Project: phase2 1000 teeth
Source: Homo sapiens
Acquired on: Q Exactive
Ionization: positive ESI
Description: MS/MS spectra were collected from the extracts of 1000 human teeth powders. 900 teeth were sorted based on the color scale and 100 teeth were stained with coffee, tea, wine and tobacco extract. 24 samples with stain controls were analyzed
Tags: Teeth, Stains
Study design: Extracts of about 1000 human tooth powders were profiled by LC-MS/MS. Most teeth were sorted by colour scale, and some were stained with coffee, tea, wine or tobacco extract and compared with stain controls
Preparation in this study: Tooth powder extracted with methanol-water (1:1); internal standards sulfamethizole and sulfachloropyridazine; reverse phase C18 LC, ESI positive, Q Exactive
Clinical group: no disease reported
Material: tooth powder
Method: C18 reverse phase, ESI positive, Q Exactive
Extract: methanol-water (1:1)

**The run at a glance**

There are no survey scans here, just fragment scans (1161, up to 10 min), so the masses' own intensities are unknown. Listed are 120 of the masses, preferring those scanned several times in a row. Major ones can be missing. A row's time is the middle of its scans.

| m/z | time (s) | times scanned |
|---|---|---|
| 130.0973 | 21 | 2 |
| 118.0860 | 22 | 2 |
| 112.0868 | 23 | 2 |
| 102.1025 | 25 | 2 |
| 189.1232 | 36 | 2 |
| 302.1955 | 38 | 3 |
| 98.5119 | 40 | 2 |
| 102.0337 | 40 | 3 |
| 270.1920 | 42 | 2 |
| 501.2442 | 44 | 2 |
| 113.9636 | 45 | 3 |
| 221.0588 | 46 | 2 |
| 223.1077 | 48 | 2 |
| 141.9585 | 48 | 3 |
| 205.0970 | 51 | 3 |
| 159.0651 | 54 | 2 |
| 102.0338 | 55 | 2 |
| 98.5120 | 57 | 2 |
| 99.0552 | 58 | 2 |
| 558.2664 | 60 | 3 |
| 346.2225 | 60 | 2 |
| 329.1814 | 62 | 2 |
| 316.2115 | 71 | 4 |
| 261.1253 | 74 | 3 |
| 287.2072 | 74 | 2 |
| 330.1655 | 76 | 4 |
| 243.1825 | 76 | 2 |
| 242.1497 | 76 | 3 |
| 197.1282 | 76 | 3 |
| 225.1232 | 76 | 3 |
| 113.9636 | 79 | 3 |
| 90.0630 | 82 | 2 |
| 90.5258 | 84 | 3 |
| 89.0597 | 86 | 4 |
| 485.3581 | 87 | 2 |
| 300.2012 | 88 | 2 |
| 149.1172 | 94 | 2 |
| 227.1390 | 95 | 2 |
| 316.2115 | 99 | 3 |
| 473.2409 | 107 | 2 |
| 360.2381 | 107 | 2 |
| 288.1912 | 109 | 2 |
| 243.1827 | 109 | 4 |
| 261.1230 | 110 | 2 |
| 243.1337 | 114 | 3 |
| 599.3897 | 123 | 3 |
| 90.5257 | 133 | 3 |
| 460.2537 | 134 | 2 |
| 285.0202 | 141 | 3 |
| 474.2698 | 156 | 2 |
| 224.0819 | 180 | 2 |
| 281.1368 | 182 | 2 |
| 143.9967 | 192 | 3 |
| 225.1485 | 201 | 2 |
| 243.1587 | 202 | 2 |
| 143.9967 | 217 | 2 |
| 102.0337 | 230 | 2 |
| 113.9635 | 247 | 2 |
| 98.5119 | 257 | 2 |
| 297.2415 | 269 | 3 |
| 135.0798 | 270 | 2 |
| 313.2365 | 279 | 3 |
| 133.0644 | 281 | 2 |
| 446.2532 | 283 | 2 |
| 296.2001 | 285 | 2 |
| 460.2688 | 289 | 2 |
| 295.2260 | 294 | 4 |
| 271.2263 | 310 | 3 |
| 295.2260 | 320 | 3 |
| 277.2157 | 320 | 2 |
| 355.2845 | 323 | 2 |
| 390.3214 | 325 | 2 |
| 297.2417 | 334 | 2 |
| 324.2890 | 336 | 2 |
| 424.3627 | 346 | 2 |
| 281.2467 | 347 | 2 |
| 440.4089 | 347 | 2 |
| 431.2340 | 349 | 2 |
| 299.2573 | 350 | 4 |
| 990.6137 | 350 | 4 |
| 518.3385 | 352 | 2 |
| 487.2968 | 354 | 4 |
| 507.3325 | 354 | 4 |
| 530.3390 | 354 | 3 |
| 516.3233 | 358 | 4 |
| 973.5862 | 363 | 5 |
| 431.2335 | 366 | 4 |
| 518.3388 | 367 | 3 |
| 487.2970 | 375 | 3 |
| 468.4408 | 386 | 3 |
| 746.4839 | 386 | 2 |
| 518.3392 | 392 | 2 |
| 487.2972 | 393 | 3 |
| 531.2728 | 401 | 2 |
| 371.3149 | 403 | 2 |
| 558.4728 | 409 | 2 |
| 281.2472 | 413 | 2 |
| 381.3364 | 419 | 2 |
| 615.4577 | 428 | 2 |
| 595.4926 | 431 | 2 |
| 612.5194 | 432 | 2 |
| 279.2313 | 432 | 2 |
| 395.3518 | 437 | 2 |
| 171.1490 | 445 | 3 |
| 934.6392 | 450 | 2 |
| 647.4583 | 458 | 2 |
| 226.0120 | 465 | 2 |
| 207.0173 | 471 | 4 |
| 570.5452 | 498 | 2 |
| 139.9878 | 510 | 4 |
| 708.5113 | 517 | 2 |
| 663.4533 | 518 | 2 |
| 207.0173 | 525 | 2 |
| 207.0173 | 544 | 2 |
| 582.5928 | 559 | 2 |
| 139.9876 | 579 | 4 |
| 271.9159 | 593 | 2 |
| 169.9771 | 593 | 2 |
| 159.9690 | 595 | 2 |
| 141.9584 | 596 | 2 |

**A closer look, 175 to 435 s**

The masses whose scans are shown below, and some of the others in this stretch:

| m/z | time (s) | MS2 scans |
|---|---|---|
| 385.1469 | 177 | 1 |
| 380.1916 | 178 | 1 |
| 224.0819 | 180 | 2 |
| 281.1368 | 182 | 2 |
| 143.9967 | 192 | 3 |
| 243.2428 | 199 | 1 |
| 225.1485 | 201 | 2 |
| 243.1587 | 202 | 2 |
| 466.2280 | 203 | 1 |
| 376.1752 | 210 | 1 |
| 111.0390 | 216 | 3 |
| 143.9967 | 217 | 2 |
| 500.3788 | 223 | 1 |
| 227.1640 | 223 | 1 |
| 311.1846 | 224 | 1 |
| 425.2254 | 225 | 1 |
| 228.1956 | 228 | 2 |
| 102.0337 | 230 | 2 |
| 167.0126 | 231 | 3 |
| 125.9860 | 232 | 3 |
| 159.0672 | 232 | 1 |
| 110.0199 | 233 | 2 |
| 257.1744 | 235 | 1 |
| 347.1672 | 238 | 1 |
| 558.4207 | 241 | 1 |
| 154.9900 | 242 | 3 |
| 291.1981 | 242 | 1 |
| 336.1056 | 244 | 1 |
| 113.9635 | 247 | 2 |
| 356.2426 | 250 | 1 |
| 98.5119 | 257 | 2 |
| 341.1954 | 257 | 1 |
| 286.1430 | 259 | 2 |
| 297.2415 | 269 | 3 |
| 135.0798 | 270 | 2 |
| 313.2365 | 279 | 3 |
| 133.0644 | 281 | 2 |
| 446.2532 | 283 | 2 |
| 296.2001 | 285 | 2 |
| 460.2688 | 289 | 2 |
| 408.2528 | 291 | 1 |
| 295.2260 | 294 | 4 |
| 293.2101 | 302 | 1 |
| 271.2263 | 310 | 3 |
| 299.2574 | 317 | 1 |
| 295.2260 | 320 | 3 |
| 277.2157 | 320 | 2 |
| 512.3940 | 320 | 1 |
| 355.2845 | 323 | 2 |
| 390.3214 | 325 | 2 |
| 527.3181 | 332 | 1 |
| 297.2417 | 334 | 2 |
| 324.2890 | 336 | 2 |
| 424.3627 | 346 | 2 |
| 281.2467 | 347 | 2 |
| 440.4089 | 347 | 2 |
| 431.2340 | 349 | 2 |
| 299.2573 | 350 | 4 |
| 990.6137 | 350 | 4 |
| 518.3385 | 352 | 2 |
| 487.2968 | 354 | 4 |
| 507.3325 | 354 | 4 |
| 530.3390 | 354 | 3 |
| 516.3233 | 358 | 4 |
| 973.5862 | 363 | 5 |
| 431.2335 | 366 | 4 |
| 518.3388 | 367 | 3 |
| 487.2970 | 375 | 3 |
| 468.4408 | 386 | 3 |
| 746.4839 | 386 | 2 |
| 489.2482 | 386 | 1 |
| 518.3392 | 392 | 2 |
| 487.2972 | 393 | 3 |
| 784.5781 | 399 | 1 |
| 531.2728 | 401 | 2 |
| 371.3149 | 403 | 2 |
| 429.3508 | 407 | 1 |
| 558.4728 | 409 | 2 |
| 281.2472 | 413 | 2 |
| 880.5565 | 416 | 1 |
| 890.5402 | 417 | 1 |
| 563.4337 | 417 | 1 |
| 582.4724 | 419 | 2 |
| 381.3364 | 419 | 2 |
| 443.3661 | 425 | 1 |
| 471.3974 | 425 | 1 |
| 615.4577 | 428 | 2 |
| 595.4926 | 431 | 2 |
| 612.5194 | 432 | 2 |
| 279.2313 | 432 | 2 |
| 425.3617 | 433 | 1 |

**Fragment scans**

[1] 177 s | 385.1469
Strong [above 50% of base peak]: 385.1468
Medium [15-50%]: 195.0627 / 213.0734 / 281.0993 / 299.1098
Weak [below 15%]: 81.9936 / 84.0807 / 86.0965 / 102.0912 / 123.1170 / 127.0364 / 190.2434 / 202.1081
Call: Small ions: 102.0912 C5H12NO+, 86.0965 C5H12N+. No confident formula. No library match.

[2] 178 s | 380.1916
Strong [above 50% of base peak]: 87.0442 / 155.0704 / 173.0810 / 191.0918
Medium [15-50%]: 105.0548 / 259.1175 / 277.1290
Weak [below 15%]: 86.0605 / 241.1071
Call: [M+NH4]+ of C16H26O9, probably CC(O)CC(=O)OC(C)CC(=O)OC(C)CC(=O)OC(C)CC(=O)O. Class: Carboxylic acids and derivatives.
Possible structures for C16H26O9 [M+NH4]+ (probability):
CC(O)CC(=O)OC(C)CC(=O)OC(C)CC(=O)OC(C)CC(=O)O 71%
other 29%
Peak assignments:
277.1290: C12H21O7+
259.1175: C12H19O6+
191.0918: C8H15O5+
173.0810: C8H13O4+
155.0704: C8H11O3+
105.0548: C4H9O3+
87.0442: C4H7O2+

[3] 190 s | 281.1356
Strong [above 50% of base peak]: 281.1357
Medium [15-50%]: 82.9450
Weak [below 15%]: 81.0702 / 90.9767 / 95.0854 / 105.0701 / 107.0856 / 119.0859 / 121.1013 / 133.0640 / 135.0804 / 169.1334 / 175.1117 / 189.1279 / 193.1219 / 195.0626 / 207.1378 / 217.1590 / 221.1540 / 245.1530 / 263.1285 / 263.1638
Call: Small ions: 169.1334 C9H17N2O+, 121.1013 C9H13+, 119.0859 C9H11+, 107.0856 C8H11+, 105.0701 C8H9+, 95.0854 C7H11+, 81.0702 C6H9+. No confident formula. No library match.

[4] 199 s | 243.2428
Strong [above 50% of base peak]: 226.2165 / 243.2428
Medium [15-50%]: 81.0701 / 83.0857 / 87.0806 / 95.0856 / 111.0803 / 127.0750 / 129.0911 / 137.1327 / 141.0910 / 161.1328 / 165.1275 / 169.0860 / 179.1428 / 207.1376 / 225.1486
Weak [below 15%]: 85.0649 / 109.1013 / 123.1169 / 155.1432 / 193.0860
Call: Ion formula probably C14H31N2O+.
Peak assignments:
243.2428: C14H31N2O+ (precursor)
226.2165: C14H28NO+ loss of NH3
155.1432: C10H19O+ loss of C4H12N2
123.1169: C9H15+
111.0803: C7H11O+
109.1013: C8H13+
95.0856: C7H11+
87.0806: C5H11O+
85.0649: C5H9O+
83.0857: C6H11+
81.0701: C6H9+

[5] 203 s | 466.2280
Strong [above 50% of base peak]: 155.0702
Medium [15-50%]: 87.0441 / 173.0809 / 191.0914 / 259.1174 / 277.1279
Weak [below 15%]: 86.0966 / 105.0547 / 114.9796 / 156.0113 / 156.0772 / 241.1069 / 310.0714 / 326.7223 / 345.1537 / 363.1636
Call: [M+NH4]+ of C20H32O11, probably CC(O)CC(=O)OC(C)CC(=O)OC(C)CC(=O)OC(C)CC(=O)OC(C)CC(=O)O.
Possible structures for C20H32O11 [M+NH4]+ (probability):
CC(O)CC(=O)OC(C)CC(=O)OC(C)CC(=O)OC(C)CC(=O)OC(C)CC(=O)O 73%
other 27%
Peak assignments:
363.1636: C16H27O9+
345.1537: C16H25O8+
277.1279: C12H21O7+
259.1174: C12H19O6+
241.1069: C12H17O5+
191.0914: C8H15O5+
173.0809: C8H13O4+
155.0702: C8H11O3+
105.0547: C4H9O3+
87.0441: C4H7O2+

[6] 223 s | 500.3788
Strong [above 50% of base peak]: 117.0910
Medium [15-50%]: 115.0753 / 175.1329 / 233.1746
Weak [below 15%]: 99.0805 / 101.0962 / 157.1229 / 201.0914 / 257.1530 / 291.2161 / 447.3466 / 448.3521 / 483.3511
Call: [M+NH4]+ of C24H50O9, probably PPG (8), CC(O)COC(C)COC(C)COC(C)COC(C)COC(C)COC(C)COC(C)CO.
Possible structures for C24H50O9 [M+NH4]+ (probability):
PPG (8), CC(O)COC(C)COC(C)COC(C)COC(C)COC(C)COC(C)COC(C)CO 77%
OCCCOCCCOCCCOCCCOCCCOCCCOCCCOCCCO 5%
CC(O)COC(C)COC(C)COC(C)COCC(C)OCC(C)OCC(C)OCC(C)O 4%
other 14%
Peak assignments:
483.3511: C24H51O9+ loss of NH3
233.1746: C12H25O4+
175.1329: C9H19O3+
117.0910: C6H13O2+
115.0753: C6H11O2+
101.0962: C6H13O+
99.0805: C6H11O+

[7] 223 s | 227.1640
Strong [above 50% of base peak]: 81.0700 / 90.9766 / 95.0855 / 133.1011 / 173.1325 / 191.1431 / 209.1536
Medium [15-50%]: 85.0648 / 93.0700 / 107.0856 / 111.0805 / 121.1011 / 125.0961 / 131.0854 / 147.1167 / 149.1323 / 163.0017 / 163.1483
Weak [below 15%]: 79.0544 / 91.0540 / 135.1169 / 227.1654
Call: Likely formula C13H22O3 ([M+H]+, ion C13H23O3+).
Possible structures for C13H22O3 [M+H]+ (probability):
tridecane-2,7,12-trione, CC(=O)CCCCC(=O)CCCCC(C)=O 21%
other 79%
Peak assignments:
227.1654: C13H23O3+ (precursor)
209.1536: C13H21O2+ loss of H2O
191.1431: C13H19O+ loss of 2 H2O
173.1325: C13H17+ loss of 3 H2O
163.1483: C12H19+ loss of CH2O2 + H2O
149.1323: C11H17+ loss of C2H6O3
147.1167: C11H15+
135.1169: C10H15+ loss of C3H8O3
133.1011: C10H13+
131.0854: C10H11+
125.0961: C8H13O+
121.1011: C9H13+
111.0805: C7H11O+
107.0856: C8H11+
95.0855: C7H11+
93.0700: C7H9+
91.0540: C7H7+
85.0648: C5H9O+
81.0700: C6H9+
79.0544: C6H7+

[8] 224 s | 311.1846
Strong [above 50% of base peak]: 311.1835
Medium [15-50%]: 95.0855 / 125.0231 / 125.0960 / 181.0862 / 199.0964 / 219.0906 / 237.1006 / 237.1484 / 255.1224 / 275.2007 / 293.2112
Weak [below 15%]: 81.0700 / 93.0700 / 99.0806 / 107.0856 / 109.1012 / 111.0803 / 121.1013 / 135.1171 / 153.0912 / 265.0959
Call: Ion formula probably C17H27O5+. The call may need more than this one scan.
Peak assignments:
311.1835: C17H27O5+ (precursor)
255.1224: C13H19O5+ loss of C4H8
237.1484: C14H21O3+ loss of C3H6O2
199.0964: C10H15O4+
181.0862: C10H13O3+
153.0912: C9H13O2+
135.1171: C10H15+
125.0960: C8H13O+
125.0231: C6H5O3+
121.1013: C9H13+
111.0803: C7H11O+
109.1012: C8H13+
107.0856: C8H11+
99.0806: C6H11O+
95.0855: C7H11+
93.0700: C7H9+
81.0700: C6H9+

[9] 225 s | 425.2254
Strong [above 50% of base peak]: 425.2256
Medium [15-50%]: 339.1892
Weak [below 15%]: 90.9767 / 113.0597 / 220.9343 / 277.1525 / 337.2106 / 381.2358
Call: Likely formula C19H34N2O7 ([M+Na]+, ion C19H34N2NaO7+). Class: Carboxylic acids and derivatives.
Possible structures for C19H34N2O7 [M+Na]+ (probability):
C=C(C)C(=O)OCCOC(=O)NCC(C)(C)CC(C)CCNC(=O)OCCO 11%
C=C(C)C(=O)OCCOC(=O)NCCC(C)CC(C)(C)CNC(=O)OCCO 9%
C=C(C)C(=O)OCCOC(=O)NCC(C)CC(C)(C)CCNC(=O)OCCO (in silico) 7%
C=C(C)C(=O)OCCOC(=O)NCCC(C)(C)CC(C)CNC(=O)OCCO (in silico) 6%
other 67%
Peak assignments:
425.2256: C19H34N2NaO7+ (precursor)
381.2358: C18H34N2NaO5+ loss of CO2
339.1892: C15H28N2NaO5+ loss of C4H6O2
337.2106: C16H30N2NaO4+ loss of C3H4O3
277.1525: C13H22N2NaO3+
113.0597: C6H9O2+

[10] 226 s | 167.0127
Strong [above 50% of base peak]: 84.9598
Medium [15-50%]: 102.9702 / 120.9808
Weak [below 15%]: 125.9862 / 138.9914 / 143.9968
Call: Likely inorganic or metal-containing ion.

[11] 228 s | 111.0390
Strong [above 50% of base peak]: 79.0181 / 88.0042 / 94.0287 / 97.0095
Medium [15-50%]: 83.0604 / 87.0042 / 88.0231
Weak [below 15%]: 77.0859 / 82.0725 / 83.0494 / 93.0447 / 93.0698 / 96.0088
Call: No confident formula. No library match.

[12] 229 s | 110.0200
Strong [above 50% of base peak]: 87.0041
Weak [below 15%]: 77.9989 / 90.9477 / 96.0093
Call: Likely inorganic or metal-containing ion.

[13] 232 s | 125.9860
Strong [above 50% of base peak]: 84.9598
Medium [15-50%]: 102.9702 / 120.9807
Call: Reads as calcium adduct ion (CaC3H4NO2+).

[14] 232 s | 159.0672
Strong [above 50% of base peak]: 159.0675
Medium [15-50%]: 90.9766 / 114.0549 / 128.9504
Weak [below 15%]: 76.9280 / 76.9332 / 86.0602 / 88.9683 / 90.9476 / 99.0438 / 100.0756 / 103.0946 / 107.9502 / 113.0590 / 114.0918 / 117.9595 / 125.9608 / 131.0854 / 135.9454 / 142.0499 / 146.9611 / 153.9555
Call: No confident formula. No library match.

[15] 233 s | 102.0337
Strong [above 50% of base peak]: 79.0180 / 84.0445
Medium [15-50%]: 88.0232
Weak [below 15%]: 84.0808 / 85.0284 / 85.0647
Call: Ion formula probably C7H4N+. This ion alone may not settle the call. Some main peaks are unassigned, so the spectrum may be mixed.

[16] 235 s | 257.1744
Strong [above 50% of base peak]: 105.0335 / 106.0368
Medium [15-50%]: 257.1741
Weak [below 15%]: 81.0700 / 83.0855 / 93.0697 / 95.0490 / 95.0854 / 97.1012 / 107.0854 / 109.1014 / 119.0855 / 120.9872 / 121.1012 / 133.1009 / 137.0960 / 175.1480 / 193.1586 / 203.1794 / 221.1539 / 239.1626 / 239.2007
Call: Tentatively the lipid FA 14:2;O2 (C14H24O4, [M+H]+).
Peak assignments:
257.1741: C14H25O4+ (precursor)
221.1539: C14H21O2+ loss of 2 H2O
193.1586: C13H21O+ loss of CH2O2 + H2O
175.1480: C13H19+
121.1012: C9H13+
119.0855: C9H11+
109.1014: C8H13+
105.0335: C7H5O+
97.1012: C7H13+
95.0854: C7H11+
93.0697: C7H9+
83.0855: C6H11+
81.0700: C6H9+

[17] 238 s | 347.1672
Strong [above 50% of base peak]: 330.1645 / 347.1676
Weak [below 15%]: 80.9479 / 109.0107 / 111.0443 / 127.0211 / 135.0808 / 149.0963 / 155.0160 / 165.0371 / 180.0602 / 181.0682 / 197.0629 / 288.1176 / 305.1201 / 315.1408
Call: Neutral losses: CH4O to 315.1408. Tentative formulas, best first: C20H27O3S+ 0.40. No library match.

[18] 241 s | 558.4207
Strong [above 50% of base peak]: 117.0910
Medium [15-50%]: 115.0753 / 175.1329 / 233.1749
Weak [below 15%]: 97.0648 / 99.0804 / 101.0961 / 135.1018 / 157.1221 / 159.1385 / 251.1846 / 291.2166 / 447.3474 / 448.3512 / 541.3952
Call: [M+NH4]+ of C27H56O10; best candidate, uncertain: PPG (9), CC(O)COC(C)COC(C)COC(C)COC(C)COC(C)COC(C)COC(C)COC(C)CO. Class: Organooxygen compounds.
Possible structures for C27H56O10 [M+NH4]+ (probability):
PPG (9), CC(O)COC(C)COC(C)COC(C)COC(C)COC(C)COC(C)COC(C)COC(C)CO 67%
other 33%
Peak assignments:
291.2166: C15H31O5+
233.1749: C12H25O4+
175.1329: C9H19O3+
117.0910: C6H13O2+
115.0753: C6H11O2+
101.0961: C6H13O+
99.0804: C6H11O+

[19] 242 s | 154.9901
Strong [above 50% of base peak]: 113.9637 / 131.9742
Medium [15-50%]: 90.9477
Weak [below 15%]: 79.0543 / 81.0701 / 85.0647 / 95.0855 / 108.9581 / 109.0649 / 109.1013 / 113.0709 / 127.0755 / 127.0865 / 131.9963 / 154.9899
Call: Likely inorganic or metal-containing ion.

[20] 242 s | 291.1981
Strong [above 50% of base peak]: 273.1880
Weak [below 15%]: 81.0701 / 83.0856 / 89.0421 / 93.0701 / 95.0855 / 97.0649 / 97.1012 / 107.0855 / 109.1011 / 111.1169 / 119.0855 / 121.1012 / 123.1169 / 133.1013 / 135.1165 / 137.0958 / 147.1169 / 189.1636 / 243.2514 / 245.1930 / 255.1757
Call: Neutral losses: H2O to 273.1880. Tentative formulas, best first: C15H31O3S+ 0.64. The first would be C15H30O3S as [M+H]+. If C15H31O3S+: assigned ions: 273.1880 C15H29O2S+, 245.1930 C14H29OS+, 121.1012 C9H13+, 109.1011 C8H13+, 97.1012 C7H13+, 95.0855 C7H11+, 83.0856 C6H11+, 81.0701 C6H9+. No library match.

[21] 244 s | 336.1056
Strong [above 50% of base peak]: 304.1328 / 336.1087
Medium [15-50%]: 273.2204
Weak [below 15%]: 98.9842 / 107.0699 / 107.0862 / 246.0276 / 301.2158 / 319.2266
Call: Small ions: 107.0862 C8H11+, 107.0699 C4H11O3+. No confident formula. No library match.

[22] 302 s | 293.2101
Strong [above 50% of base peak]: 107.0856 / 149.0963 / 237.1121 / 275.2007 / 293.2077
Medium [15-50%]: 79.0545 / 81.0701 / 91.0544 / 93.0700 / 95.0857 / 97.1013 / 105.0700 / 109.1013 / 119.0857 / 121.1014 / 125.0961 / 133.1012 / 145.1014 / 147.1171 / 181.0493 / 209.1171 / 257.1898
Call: Neutral losses: H2O to 275.2007, 2 H2O to 257.1898. Small ions: 149.0963 C10H13O+, 147.1171 C11H15+, 145.1014 C11H13+, 133.1012 C10H13+, 125.0961 C8H13O+, 121.1014 C9H13+, 119.0857 C9H11+, 109.1013 C8H13+, 107.0856 C8H11+, 105.0700 C8H9+, 97.1013 C7H13+, 95.0857 C7H11+, 93.0700 C7H9+, 91.0544 C7H7+, 81.0701 C6H9+, 79.0545 C6H7+. No confident formula. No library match.

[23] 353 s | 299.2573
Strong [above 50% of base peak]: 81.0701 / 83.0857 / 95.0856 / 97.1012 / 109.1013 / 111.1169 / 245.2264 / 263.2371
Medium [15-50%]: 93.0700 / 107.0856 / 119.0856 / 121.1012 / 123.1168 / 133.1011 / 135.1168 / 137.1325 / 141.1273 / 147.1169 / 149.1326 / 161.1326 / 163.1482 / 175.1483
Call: Composition C18H35O3+; not identified further.
Peak assignments:
263.2371: C18H31O+ loss of 2 H2O
245.2264: C18H29+ loss of 3 H2O
163.1482: C12H19+
161.1326: C12H17+
149.1326: C11H17+
147.1169: C11H15+
141.1273: C9H17O+
137.1325: C10H17+
135.1168: C10H15+
133.1011: C10H13+
123.1168: C9H15+
121.1012: C9H13+
119.0856: C9H11+
111.1169: C8H15+
109.1013: C8H13+
107.0856: C8H11+
97.1012: C7H13+
95.0856: C7H11+
93.0700: C7H9+
83.0857: C6H11+
81.0701: C6H9+

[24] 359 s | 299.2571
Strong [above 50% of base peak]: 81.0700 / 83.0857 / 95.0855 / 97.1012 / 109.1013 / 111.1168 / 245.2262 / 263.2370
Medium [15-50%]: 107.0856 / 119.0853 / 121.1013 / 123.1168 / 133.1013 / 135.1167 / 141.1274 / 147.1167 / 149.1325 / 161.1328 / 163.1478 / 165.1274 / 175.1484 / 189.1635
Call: Composition C18H35O3+; not identified further.
Peak assignments:
263.2370: C18H31O+ loss of 2 H2O
245.2262: C18H29+ loss of 3 H2O
163.1478: C12H19+
161.1328: C12H17+
149.1325: C11H17+
147.1167: C11H15+
141.1274: C9H17O+
135.1167: C10H15+
133.1013: C10H13+
123.1168: C9H15+
121.1013: C9H13+
119.0853: C9H11+
111.1168: C8H15+
109.1013: C8H13+
107.0856: C8H11+
97.1012: C7H13+
95.0855: C7H11+
83.0857: C6H11+
81.0700: C6H9+

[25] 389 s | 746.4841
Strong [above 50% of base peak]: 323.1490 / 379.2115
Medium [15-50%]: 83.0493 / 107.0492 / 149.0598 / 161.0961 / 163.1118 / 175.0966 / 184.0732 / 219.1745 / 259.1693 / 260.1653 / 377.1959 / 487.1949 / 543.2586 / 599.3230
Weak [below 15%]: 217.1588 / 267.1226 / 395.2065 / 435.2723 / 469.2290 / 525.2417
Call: Likely formula C42H64O10 ([M+NH4]+, ion C42H68NO10+).
Peak assignments:
469.2290: C23H35NO9+•
435.2723: C25H39O6+
395.2065: C21H31O7+
379.2115: C21H31O6+
377.1959: C21H29O6+
323.1490: C17H23O6+
267.1226: C14H19O5+
260.1653: C16H22NO2+
259.1693: C17H23O2+
219.1745: C15H23O+
217.1588: C15H21O+
175.0966: C8H15O4+
163.1118: C11H15O+
161.0961: C11H13O+
149.0598: C9H9O2+
107.0492: C7H7O+
83.0493: C5H7O+

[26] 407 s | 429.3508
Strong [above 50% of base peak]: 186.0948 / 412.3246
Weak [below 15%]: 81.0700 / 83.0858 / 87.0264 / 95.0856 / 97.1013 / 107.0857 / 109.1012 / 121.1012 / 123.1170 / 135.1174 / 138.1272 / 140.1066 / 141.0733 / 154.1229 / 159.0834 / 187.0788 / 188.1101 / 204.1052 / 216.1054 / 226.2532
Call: Neutral losses: NH3 to 412.3246. Tentative formulas, best first: C24H49N2O2S+ 0.71. The first would be C24H48N2O2S as [M+H]+. If C24H49N2O2S+: peaks explained: 412.3246 C24H46NO2S+, 216.1054 C10H18NO2S+, 204.1052 C9H18NO2S+, 188.1101 C9H18NOS+, 187.0788 C9H15O2S+, 186.0948 C9H16NOS+, 154.1229 C9H16NO+, 109.1012 C8H13+, 95.0856 C7H11+. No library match.

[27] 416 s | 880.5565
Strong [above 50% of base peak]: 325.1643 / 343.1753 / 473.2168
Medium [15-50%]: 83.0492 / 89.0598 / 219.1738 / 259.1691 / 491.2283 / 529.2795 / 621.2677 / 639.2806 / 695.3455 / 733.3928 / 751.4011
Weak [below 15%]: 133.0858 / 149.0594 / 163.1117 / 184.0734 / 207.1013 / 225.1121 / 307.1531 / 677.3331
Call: Small ions: 163.1117 C11H15O+, 133.0858 C6H13O3+, 89.0598 C4H9O2+, 83.0492 C5H7O+. No confident formula. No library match.

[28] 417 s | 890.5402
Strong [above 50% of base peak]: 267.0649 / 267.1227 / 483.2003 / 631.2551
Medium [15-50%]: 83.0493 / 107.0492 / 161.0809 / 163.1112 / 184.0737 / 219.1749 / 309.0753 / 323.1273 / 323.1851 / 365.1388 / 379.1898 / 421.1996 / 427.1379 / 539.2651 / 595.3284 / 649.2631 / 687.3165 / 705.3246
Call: Small ions: 107.0492 C7H7O+, 83.0493 C5H7O+. No confident formula. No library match.

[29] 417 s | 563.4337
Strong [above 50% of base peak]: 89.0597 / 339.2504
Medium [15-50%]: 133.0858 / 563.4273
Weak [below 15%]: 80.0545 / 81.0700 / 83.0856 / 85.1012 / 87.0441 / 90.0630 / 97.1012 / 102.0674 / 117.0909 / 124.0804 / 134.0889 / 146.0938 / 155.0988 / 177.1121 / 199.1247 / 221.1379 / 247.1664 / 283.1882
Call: Small ions: 133.0858 C6H13O3+, 117.0909 C6H13O2+, 89.0597 C4H9O2+, 87.0441 C4H7O2+, 85.1012 C6H13+. No confident formula. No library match.

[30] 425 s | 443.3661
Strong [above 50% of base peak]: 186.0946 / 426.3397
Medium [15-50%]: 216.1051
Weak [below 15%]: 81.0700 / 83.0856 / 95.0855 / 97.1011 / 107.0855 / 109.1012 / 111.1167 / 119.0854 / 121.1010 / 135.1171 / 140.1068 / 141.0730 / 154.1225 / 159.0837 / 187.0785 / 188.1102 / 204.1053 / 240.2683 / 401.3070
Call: Neutral losses: NH3 to 426.3397. Tentative formulas, best first: C25H51N2O2S+ 0.71. The first would be C25H50N2O2S as [M+H]+. If C25H51N2O2S+: peaks explained: 426.3397 C25H48NO2S+, 216.1051 C10H18NO2S+, 204.1053 C9H18NO2S+, 188.1102 C9H18NOS+, 187.0785 C9H15O2S+, 186.0946 C9H16NOS+, 159.0837 C8H15OS+, 154.1225 C9H16NO+, 119.0854 C9H11+, 109.1012 C8H13+, 97.1011 C7H13+, 95.0855 C7H11+, 83.0856 C6H11+, 81.0700 C6H9+. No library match.

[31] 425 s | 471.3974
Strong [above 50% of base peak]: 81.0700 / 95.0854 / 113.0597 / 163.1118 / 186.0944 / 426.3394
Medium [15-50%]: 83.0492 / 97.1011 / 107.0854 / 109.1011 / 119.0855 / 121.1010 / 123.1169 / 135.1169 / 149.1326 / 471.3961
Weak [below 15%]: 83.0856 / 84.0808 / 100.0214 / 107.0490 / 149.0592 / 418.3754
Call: Neutral losses: C2H7N to 426.3394. Small ions: 163.1118 C11H15O+, 149.1326 C11H17+, 135.1169 C10H15+, 123.1169 C9H15+, 121.1010 C9H13+, 119.0855 C9H11+, 113.0597 C6H9O2+, 109.1011 C8H13+, 107.0854 C8H11+, 107.0490 C7H7O+, 97.1011 C7H13+, 95.0854 C7H11+, 84.0808 C5H10N+, 83.0856 C6H11+, 83.0492 C5H7O+, 81.0700 C6H9+. Tentative formulas, best first: C27H55N2O2S+ 0.48. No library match.

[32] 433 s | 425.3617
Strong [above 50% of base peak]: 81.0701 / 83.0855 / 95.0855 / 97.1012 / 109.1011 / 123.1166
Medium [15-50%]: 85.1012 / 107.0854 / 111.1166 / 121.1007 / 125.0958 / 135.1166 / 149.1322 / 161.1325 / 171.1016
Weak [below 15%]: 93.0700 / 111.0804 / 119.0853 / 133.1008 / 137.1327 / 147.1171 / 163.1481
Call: Likely formula C24H50O4 ([M+Na]+, ion C24H50NaO4+).
Peak assignments:
163.1481: C12H19+
161.1325: C12H17+
149.1322: C11H17+
147.1171: C11H15+
137.1327: C10H17+
135.1166: C10H15+
133.1008: C10H13+
125.0958: C8H13O+
123.1166: C9H15+
121.1007: C9H13+
119.0853: C9H11+
111.1166: C8H15+
111.0804: C7H11O+
109.1011: C8H13+
107.0854: C8H11+
97.1012: C7H13+
95.0855: C7H11+
93.0700: C7H9+
85.1012: C6H13+
83.0855: C6H11+
81.0701: C6H9+

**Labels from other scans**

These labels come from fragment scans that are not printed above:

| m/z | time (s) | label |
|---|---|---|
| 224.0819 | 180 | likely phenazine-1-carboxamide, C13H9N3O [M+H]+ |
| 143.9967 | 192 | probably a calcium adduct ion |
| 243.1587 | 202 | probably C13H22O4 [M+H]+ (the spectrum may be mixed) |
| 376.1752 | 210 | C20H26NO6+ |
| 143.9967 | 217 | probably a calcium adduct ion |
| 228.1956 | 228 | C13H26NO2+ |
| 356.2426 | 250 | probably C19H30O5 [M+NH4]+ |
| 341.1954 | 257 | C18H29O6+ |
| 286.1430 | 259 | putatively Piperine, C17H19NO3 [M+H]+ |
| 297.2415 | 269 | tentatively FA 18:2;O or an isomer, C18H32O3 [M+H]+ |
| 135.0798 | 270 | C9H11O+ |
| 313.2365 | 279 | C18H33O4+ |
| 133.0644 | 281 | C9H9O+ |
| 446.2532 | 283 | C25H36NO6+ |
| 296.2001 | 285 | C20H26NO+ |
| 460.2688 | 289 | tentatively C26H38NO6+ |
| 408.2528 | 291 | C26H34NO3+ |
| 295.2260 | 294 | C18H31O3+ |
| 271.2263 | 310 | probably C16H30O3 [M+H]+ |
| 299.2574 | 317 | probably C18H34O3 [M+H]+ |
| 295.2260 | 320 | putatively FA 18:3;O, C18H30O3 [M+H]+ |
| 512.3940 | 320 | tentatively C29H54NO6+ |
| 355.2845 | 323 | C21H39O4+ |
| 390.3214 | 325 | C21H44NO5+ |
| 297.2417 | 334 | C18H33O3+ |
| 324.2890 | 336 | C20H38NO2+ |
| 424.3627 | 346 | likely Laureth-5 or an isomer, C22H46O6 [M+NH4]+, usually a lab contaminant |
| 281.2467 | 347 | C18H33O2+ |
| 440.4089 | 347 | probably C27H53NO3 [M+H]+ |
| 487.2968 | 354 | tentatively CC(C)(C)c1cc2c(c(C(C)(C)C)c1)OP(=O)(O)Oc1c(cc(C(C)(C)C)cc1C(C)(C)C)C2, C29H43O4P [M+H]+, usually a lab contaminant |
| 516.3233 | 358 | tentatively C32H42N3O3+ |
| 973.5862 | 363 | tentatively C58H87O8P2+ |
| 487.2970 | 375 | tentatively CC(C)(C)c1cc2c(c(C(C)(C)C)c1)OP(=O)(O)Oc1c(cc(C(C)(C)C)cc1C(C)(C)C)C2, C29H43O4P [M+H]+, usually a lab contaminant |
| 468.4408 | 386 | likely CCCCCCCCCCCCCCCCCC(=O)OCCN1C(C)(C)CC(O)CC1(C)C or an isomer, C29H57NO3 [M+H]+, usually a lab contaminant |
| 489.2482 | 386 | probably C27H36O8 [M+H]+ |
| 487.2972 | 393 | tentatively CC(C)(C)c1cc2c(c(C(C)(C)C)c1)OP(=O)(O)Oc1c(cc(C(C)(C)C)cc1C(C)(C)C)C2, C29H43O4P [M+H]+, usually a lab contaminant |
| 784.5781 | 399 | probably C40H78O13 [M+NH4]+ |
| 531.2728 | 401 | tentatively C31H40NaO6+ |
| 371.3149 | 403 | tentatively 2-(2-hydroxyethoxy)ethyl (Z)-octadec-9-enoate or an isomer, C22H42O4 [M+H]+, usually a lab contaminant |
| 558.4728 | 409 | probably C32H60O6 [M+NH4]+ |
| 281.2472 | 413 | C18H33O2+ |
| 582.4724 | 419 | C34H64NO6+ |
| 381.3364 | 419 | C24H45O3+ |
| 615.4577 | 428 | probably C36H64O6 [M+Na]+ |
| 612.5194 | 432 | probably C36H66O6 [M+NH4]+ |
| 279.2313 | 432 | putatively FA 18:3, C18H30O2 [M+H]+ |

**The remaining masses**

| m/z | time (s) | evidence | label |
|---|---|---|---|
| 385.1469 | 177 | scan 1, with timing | probably [M+Na]+ of the molecule that gives 380.1916 (C16H26O9) |
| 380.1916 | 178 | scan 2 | likely CC(O)CC(=O)OC(C)CC(=O)OC(C)CC(=O)OC(C)CC(=O)O, C16H26O9 [M+NH4]+ |
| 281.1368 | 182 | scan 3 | unknown |
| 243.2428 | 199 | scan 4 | tentatively C14H31N2O+ |
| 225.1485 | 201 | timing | probably [M+H-H2O]+ of the molecule that gives 243.1587 (C13H22O4) |
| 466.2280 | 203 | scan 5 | likely CC(O)CC(=O)OC(C)CC(=O)OC(C)CC(=O)OC(C)CC(=O)OC(C)CC(=O)O, C20H32O11 [M+NH4]+ |
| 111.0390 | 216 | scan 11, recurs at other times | unknown (perhaps background, or a peak's tail) |
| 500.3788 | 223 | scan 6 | likely PPG (8), C24H50O9 [M+NH4]+, usually a lab contaminant |
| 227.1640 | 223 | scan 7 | probably C13H22O3 [M+H]+ |
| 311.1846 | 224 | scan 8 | tentatively C17H27O5+ |
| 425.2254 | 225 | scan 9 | probably C19H34N2O7 [M+Na]+ |
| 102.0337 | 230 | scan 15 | tentatively C7H4N+ (the spectrum may be mixed) |
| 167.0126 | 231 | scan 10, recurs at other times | probably an inorganic or metal-containing ion (perhaps background, or a peak's tail) |
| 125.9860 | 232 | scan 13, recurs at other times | probably a calcium adduct ion (perhaps background, or a peak's tail) |
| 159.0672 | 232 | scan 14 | unknown |
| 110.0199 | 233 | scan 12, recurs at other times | probably an inorganic or metal-containing ion (perhaps background, or a peak's tail) |
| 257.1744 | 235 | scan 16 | tentatively FA 14:2;O2, C14H24O4 [M+H]+ |
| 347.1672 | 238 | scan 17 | unknown |
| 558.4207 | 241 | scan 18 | tentatively PPG (9), C27H56O10 [M+NH4]+, usually a lab contaminant |
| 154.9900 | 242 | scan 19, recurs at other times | probably an inorganic or metal-containing ion (perhaps background, or a peak's tail) |
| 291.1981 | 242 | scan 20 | unknown |
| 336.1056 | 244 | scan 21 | unknown |
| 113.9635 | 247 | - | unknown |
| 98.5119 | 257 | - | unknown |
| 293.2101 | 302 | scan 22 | unknown |
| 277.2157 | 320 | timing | probably [M+H-H2O]+ of the molecule that gives 295.2260 (putatively FA 18:3;O) |
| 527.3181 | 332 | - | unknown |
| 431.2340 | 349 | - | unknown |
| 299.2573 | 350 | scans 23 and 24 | C18H35O3+ |
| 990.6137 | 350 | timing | probably [2M+NH4]+ of the molecule that gives 487.2968 (C29H43O4P), usually a lab contaminant |
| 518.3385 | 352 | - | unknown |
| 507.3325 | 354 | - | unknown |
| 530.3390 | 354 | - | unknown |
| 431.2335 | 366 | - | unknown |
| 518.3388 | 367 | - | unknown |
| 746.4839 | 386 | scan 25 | probably C42H64O10 [M+NH4]+ |
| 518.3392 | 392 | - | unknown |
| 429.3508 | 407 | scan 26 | unknown |
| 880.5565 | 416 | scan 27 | unknown |
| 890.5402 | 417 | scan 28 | unknown |
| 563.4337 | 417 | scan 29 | unknown |
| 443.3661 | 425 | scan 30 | unknown |
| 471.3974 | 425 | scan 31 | unknown |
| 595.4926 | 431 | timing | probably [M+H]+ of the molecule that gives 612.5194 (C36H66O6) |
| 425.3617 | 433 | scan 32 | probably C24H50O4 [M+Na]+ |

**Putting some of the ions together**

- At 178 s, 2 masses probably come from one molecule, likely CC(O)CC(=O)OC(C)CC(=O)OC(C)CC(=O)OC(C)CC(=O)O (C16H26O9): 380.1916 [M+NH4]+ and 385.1469 [M+Na]+.
- At 202 s, 2 masses probably come from one molecule, C13H22O4: 243.1587 [M+H]+ and 225.1485 [M+H-H2O]+.
- At 320 s, 2 masses probably come from one molecule, putatively FA 18:3;O (C18H30O3): 295.2260 [M+H]+ and 277.2157 [M+H-H2O]+.
- At 354 s, 2 masses probably come from one molecule, tentatively CC(C)(C)c1cc2c(c(C(C)(C)C)c1)OP(=O)(O)Oc1c(cc(C(C)(C)C)cc1C(C)(C)C)C2 (C29H43O4P), usually a lab contaminant: 487.2968 [M+H]+ and 990.6137 [2M+NH4]+.
- At 432 s, 2 masses probably come from one molecule, C36H66O6: 612.5194 [M+NH4]+ and 595.4926 [M+H]+.